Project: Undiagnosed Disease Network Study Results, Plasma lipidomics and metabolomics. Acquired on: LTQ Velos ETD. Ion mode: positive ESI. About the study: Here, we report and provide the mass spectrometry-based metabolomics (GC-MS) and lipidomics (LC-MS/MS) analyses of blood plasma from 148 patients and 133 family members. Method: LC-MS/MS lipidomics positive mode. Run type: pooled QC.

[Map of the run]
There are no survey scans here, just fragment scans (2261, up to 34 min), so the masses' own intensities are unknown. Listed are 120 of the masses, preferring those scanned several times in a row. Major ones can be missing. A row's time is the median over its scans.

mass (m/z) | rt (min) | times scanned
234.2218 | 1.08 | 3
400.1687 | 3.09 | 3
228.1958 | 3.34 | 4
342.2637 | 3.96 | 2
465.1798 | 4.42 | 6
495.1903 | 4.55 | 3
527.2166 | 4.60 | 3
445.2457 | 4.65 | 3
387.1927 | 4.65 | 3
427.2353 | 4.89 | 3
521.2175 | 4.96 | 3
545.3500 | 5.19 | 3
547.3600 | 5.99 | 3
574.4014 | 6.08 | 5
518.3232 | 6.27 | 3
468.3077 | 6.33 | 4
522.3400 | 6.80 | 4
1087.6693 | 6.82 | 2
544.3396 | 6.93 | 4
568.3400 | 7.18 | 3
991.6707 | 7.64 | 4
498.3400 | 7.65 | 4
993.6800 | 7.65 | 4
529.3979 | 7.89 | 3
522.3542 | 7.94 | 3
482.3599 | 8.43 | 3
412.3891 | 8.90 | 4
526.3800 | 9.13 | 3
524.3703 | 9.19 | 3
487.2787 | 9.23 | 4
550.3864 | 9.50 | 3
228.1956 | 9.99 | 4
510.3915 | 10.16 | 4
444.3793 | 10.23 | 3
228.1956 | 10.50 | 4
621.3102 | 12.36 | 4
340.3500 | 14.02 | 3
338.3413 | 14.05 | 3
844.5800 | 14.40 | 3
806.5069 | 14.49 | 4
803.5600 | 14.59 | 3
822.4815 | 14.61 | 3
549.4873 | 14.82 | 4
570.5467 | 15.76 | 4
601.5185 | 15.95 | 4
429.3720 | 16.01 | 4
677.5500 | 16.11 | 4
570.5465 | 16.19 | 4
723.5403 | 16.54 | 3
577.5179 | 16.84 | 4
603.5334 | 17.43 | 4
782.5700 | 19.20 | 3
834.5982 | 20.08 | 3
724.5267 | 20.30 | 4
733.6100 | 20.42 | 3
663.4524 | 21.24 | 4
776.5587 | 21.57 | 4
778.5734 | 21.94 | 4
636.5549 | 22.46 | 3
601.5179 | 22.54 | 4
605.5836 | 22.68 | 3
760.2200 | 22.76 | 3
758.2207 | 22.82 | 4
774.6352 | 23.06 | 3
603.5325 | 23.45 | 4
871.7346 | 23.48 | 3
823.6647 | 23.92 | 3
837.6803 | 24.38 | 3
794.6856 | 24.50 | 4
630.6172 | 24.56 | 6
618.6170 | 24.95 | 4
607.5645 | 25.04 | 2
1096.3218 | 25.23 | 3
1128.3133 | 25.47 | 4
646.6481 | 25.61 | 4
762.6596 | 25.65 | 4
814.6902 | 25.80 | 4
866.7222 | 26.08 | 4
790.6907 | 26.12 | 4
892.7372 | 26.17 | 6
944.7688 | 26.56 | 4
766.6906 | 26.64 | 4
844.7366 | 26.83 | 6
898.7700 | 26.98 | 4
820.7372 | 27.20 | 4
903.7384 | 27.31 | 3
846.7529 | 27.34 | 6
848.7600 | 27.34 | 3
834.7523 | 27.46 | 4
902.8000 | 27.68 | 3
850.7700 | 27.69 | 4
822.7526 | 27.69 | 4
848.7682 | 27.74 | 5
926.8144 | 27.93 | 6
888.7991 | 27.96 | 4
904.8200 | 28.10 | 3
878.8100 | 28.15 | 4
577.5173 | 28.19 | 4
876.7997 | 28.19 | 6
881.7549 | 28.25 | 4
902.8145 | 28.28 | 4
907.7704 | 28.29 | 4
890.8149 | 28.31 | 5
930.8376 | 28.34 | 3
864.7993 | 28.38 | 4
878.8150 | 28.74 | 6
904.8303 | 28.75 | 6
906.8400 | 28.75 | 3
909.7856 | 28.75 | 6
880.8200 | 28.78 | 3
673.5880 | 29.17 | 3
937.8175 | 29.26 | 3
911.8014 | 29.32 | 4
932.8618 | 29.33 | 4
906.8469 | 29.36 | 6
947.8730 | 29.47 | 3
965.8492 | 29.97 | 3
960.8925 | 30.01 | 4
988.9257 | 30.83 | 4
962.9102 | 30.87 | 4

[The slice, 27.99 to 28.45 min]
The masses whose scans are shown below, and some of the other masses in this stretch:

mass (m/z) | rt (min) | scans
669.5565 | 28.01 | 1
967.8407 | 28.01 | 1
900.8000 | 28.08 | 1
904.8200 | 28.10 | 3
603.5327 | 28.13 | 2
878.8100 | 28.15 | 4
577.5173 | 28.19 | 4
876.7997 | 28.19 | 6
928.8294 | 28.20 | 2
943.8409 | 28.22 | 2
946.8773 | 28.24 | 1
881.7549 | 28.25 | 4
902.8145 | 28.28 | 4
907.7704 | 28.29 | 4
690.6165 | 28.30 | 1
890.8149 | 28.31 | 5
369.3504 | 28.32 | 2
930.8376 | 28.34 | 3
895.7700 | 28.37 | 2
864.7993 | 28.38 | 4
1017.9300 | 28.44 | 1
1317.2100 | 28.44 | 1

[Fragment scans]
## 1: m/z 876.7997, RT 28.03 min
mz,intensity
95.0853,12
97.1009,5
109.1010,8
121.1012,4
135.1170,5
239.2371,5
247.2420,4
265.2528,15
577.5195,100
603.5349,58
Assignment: Lipid: TG 52:2 (C55H102O6, [M+NH4]+).
Annotated peaks:
  95.0853 C7H11+
  97.1009 C7H13+
  109.1010 C8H13+
  121.1012 C9H13+
  135.1170 C10H15+
  239.2371 C16H31O+
  247.2420 C18H31+
  265.2528 C18H33O+
  577.5195 C37H69O4+
  603.5349 C39H71O4+

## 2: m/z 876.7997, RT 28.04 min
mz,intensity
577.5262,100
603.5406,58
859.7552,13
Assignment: The ion is C55H106NO6+.

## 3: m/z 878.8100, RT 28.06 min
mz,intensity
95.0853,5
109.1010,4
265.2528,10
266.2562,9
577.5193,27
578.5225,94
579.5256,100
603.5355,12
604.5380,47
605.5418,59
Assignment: Tentative composition C55H106NO6+. The selected precursor is its M+2 isotope peak.

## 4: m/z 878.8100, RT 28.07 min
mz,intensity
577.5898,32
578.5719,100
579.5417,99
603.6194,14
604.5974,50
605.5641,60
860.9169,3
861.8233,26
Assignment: Tentative composition C55H106NO6+. The selected precursor is its M+2 isotope peak.

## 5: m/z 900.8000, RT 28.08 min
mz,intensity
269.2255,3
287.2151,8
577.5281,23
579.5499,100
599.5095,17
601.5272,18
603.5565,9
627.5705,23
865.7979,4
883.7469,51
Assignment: Tentative composition C57H106NO6+.
Annotated peaks:
  579.5499 C41H71O+
  603.5565 C36H75O6+
  627.5705 C42H75O3+

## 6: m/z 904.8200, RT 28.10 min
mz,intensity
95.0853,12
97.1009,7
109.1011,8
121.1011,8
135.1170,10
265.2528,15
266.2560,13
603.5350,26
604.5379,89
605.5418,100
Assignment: The ion is C57H108NO6+. The selected precursor is its M+2 isotope peak.

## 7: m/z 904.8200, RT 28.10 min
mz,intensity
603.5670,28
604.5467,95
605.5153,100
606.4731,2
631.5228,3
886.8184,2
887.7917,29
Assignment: Tentative composition C57H108NO6+. The selected precursor is its M+2 isotope peak.

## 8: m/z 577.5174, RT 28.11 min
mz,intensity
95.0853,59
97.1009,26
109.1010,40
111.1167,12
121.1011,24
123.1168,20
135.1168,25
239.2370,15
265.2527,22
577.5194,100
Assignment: The ion is C37H69O4+. Likely class: Glycerolipids.
Annotated peaks:
  95.0853 C7H11+
  97.1009 C7H13+
  109.1010 C8H13+
  111.1167 C8H15+
  121.1011 C9H13+
  123.1168 C9H15+
  135.1168 C10H15+
  239.2370 C16H31O+
  265.2527 C18H33O+
  577.5194 C37H69O4+ precursor

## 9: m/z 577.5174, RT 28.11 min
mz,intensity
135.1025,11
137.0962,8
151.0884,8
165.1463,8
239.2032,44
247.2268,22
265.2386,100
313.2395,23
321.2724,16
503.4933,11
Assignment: The ion is C37H69O4+. A better scan would help confirm this.

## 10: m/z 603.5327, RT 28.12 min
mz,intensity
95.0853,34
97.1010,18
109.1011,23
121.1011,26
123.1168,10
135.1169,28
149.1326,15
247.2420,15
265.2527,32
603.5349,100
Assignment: The ion is C39H71O4+.
Annotated peaks:
  95.0853 C7H11+
  97.1010 C7H13+
  109.1011 C8H13+
  121.1011 C9H13+
  123.1168 C9H15+
  135.1169 C10H15+
  149.1326 C11H17+
  247.2420 C18H31+
  265.2527 C18H33O+
  603.5349 C39H71O4+ precursor

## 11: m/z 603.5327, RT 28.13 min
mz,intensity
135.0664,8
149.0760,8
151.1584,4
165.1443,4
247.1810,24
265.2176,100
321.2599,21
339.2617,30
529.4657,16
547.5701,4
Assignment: Tentative composition C39H71O4+. A better scan would help confirm this.

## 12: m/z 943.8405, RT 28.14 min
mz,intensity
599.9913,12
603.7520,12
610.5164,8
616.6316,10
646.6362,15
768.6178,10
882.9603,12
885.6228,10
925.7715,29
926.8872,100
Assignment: Tentative composition C59H111N2O6+. This ion alone may not settle the call. Much of the strong signal is not assigned to this ion.

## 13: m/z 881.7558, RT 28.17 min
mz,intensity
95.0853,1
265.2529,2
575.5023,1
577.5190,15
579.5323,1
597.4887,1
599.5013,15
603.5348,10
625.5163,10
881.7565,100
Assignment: Elutes with scan 1, and the two masses fit one molecule, C55H102O6, as [M+NH4]+ there and [M+Na]+ here. So this ion is probably C55H102NaO6+.
Annotated peaks:
  95.0853 C7H11+
  265.2529 C18H33O+
  577.5190 C37H69O4+
  603.5348 C39H71O4+
  625.5163 C39H70NaO4+
  881.7565 C55H102NaO6+ precursor

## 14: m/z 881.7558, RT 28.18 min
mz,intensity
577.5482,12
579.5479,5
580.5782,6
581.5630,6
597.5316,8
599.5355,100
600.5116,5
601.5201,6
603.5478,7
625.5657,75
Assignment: Appears at about the same time as scan 1, and together they fit one molecule, C55H102O6, as [M+NH4]+ there and [M+Na]+ here. The ion is then C55H102NaO6+.
Annotated peaks:
  599.5355 C38H72NaO3+
  601.5201 C39H69O4+
  603.5478 C41H72NaO+

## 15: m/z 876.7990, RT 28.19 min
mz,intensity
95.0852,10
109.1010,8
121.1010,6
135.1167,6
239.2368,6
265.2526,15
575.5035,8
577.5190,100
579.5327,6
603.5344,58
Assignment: triacylglycerol; TG 52:2; C55H102O6; [M+NH4]+.
Annotated peaks:
  95.0852 C7H11+
  109.1010 C8H13+
  121.1010 C9H13+
  135.1167 C10H15+
  239.2368 C16H31O+
  265.2526 C18H33O+
  575.5035 C37H67O4+
  577.5190 C37H69O4+
  579.5327 C37H71O4+
  603.5344 C39H71O4+

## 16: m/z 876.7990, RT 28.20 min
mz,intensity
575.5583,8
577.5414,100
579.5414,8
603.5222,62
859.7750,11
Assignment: Tentative composition C55H106NO6+.
Annotated peaks:
  603.5222 C38H69NO4+•
  859.7750 C55H103O6+ (NH3 lost)

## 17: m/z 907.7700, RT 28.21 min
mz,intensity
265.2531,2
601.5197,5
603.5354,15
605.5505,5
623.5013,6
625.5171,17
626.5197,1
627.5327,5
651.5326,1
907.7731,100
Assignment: Ion C57H104NaO6+, likely [M+Na]+ of C57H104O6; structure open. Likely class: Glycerolipids.
Annotated peaks:
  265.2531 C18H33O+
  601.5197 C39H69O4+
  603.5354 C39H71O4+
  605.5505 C39H73O4+
  623.5013 C39H68NaO4+
  651.5326 C41H72NaO4+
  907.7731 C57H104NaO6+ precursor

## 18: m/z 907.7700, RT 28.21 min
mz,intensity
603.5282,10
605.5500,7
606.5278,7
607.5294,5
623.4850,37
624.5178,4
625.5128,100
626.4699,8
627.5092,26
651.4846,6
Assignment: Tentative composition C57H104NaO6+. A better scan would help confirm this.

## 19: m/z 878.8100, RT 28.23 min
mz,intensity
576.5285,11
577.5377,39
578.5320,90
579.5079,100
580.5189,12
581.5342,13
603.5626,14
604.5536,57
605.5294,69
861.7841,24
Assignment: Tentative composition C55H106NO6+. The selected precursor is its M+2 isotope peak.

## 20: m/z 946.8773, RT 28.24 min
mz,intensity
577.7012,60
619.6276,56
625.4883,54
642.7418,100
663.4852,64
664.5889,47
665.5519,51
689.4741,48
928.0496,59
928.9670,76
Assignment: Tentative composition C60H116NO6+.

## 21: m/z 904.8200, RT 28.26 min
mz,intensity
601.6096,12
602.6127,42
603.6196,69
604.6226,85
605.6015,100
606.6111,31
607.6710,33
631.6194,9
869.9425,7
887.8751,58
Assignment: Tentative composition C57H108NO6+. The selected precursor is its M+2 isotope peak.

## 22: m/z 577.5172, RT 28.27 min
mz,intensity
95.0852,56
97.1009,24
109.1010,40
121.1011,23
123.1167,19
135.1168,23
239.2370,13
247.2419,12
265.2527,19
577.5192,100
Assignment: The ion is C37H69O4+. Likely class: Glycerolipids.
Annotated peaks:
  95.0852 C7H11+
  97.1009 C7H13+
  109.1010 C8H13+
  121.1011 C9H13+
  123.1167 C9H15+
  135.1168 C10H15+
  239.2370 C16H31O+
  247.2419 C18H31+
  265.2527 C18H33O+
  577.5192 C37H69O4+ precursor

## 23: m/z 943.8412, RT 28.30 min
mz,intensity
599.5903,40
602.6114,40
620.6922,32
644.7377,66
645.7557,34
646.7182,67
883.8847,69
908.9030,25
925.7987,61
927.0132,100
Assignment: Tentative composition C59H111N2O6+. This ion alone may not settle the call.

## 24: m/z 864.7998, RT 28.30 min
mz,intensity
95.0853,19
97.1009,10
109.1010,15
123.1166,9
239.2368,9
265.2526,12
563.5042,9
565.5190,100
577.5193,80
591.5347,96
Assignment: Lipid: TG 51:1 (C54H102O6, [M+NH4]+).
Annotated peaks:
  95.0853 C7H11+
  97.1009 C7H13+
  109.1010 C8H13+
  123.1166 C9H15+
  239.2368 C16H31O+
  265.2526 C18H33O+
  563.5042 C36H67O4+
  565.5190 C36H69O4+
  577.5193 C37H69O4+
  591.5347 C38H71O4+

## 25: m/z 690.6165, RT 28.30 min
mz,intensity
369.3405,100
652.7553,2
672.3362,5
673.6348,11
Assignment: Tentative composition C47H80NO2+.

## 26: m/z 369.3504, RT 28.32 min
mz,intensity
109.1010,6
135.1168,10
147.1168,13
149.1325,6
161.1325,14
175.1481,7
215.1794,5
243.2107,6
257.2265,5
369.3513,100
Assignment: The ion is C27H45+.
Annotated peaks:
  109.1010 C8H13+
  135.1168 C10H15+
  147.1168 C11H15+
  149.1325 C11H17+
  161.1325 C12H17+
  175.1481 C13H19+
  215.1794 C16H23+
  243.2107 C18H27+
  257.2265 C19H29+
  369.3513 C27H45+ precursor

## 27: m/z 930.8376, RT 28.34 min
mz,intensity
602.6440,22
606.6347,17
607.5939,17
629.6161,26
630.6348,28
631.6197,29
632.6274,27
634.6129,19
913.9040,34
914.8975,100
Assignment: The ion is C59H110NO6+. The selected precursor is its M+2 isotope peak.

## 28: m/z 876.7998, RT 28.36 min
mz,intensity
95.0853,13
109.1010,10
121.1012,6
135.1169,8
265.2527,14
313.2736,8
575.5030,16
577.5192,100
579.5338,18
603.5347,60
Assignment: Level 3: TG 52:2 | C55H102O6 | [M+NH4]+. Only the total of carbons and double bonds is known.
Annotated peaks:
  95.0853 C7H11+
  109.1010 C8H13+
  121.1012 C9H13+
  135.1169 C10H15+
  265.2527 C18H33O+
  313.2736 C19H37O3+
  575.5030 C37H67O4+
  577.5192 C37H69O4+
  579.5338 C37H71O4+
  603.5347 C39H71O4+

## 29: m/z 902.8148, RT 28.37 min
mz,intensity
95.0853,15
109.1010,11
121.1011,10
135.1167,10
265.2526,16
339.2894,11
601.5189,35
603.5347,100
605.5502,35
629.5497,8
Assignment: Comes out with scan 17, and together they fit one molecule, C57H104O6, as [M+Na]+ there and [M+NH4]+ here. Lipid: TG 54:3 (C57H104O6, [M+NH4]+).
Annotated peaks:
  95.0853 C7H11+
  109.1010 C8H13+
  121.1011 C9H13+
  135.1167 C10H15+
  265.2526 C18H33O+
  339.2894 C21H39O3+
  601.5189 C39H69O4+
  603.5347 C39H71O4+
  605.5502 C39H73O4+
  629.5497 C41H73O4+

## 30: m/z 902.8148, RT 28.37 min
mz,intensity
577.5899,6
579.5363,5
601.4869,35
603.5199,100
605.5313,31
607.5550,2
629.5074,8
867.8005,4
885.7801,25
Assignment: Comes out with scan 17, and together they fit one molecule, C57H104O6, as [M+Na]+ there and [M+NH4]+ here. So this ion is probably C57H108NO6+.
Annotated peaks:
  577.5899 C39H77O2+
  579.5363 C37H71O4+
  603.5199 C38H69NO4+•

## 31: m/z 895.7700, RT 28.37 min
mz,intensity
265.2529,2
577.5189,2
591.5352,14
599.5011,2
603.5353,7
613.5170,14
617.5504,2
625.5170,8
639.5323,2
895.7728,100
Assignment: Ion C56H104NaO6+, likely [M+Na]+ of C56H104O6; structure open. Likely class: Glycerolipids.
Annotated peaks:
  265.2529 C18H33O+
  577.5189 C37H69O4+
  591.5352 C38H71O4+
  603.5353 C39H71O4+
  617.5504 C40H73O4+
  625.5170 C39H70NaO4+
  639.5323 C40H72NaO4+
  895.7728 C56H104NaO6+ precursor

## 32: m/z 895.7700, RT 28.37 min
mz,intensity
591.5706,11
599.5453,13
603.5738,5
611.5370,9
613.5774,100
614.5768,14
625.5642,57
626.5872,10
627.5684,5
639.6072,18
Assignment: Ion C56H104NaO6+, likely [M+Na]+ of C56H104O6; structure open. Likely class: Glycerolipids. A better scan would help confirm this.
Annotated peaks:
  611.5370 C39H72NaO3+
  613.5774 C38H77O5+
  639.6072 C44H79O2+

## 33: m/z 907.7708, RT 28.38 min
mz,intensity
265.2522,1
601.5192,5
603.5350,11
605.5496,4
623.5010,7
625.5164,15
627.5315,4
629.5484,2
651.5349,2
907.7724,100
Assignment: Comes out with scan 29, and the two masses fit one molecule, C57H104O6, as [M+NH4]+ there and [M+Na]+ here. That would make the ion C57H104NaO6+.
Annotated peaks:
  265.2522 C18H33O+
  601.5192 C39H69O4+
  603.5350 C39H71O4+
  623.5010 C39H68NaO4+
  627.5315 C39H72NaO4+
  907.7724 C57H104NaO6+ precursor

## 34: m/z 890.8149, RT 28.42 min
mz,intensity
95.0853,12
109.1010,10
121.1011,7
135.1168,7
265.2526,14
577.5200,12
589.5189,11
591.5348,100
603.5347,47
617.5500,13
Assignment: Appears at about the same time as scan 31, and the two masses fit one molecule, C56H104O6, as [M+Na]+ there and [M+NH4]+ here. Level 3: TG 53:2 | C56H104O6 | [M+NH4]+. Only the total of carbons and double bonds is known.
Annotated peaks:
  95.0853 C7H11+
  109.1010 C8H13+
  121.1011 C9H13+
  135.1168 C10H15+
  265.2526 C18H33O+
  577.5200 C37H69O4+
  589.5189 C38H69O4+
  591.5348 C38H71O4+
  603.5347 C39H71O4+
  617.5500 C40H73O4+

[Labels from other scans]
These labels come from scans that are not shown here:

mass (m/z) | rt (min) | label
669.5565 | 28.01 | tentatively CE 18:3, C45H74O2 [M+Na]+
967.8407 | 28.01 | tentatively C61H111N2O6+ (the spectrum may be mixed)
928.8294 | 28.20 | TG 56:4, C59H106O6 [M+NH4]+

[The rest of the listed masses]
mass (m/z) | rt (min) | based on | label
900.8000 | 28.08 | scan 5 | tentatively C57H106NO6+
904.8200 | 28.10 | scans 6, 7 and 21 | perhaps an isotope peak of C57H108NO6+
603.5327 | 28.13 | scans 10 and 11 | C39H71O4+
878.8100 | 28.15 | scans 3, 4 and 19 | perhaps an isotope peak of C55H106NO6+
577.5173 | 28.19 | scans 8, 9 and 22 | C37H69O4+
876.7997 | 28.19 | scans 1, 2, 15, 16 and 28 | TG 52:2, C55H102O6 [M+NH4]+
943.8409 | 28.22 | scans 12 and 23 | tentatively C59H111N2O6+ (the spectrum may be mixed)
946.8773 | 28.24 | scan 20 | tentatively C60H116NO6+
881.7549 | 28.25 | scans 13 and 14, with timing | probably [M+Na]+ of the molecule that gives 876.7997 (TG 52:2)
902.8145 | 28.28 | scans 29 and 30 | TG 54:3, C57H104O6 [M+NH4]+
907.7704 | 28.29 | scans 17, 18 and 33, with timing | probably [M+Na]+ of the molecule that gives 902.8145 (TG 54:3)
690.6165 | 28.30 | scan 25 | tentatively C47H80NO2+
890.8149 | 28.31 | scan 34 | TG 53:2, C56H104O6 [M+NH4]+
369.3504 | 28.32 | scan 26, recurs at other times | C27H45+ (perhaps background, or a peak's tail)
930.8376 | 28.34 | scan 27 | perhaps an isotope peak of C59H110NO6+
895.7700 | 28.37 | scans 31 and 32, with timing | probably [M+Na]+ of the molecule that gives 890.8149 (TG 53:2)
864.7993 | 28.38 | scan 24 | TG 51:1, C54H102O6 [M+NH4]+
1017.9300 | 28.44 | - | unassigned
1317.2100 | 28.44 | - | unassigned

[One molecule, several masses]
- At 28.19 min, 2 masses probably come from one molecule, TG 52:2 (C55H102O6): 876.7997 [M+NH4]+ and 881.7549 [M+Na]+.
- At 28.28 min, 2 masses probably come from one molecule, TG 54:3 (C57H104O6): 902.8145 [M+NH4]+ and 907.7704 [M+Na]+.
- At 28.31 min, 2 masses probably come from one molecule, TG 53:2 (C56H104O6): 890.8149 [M+NH4]+ and 895.7700 [M+Na]+.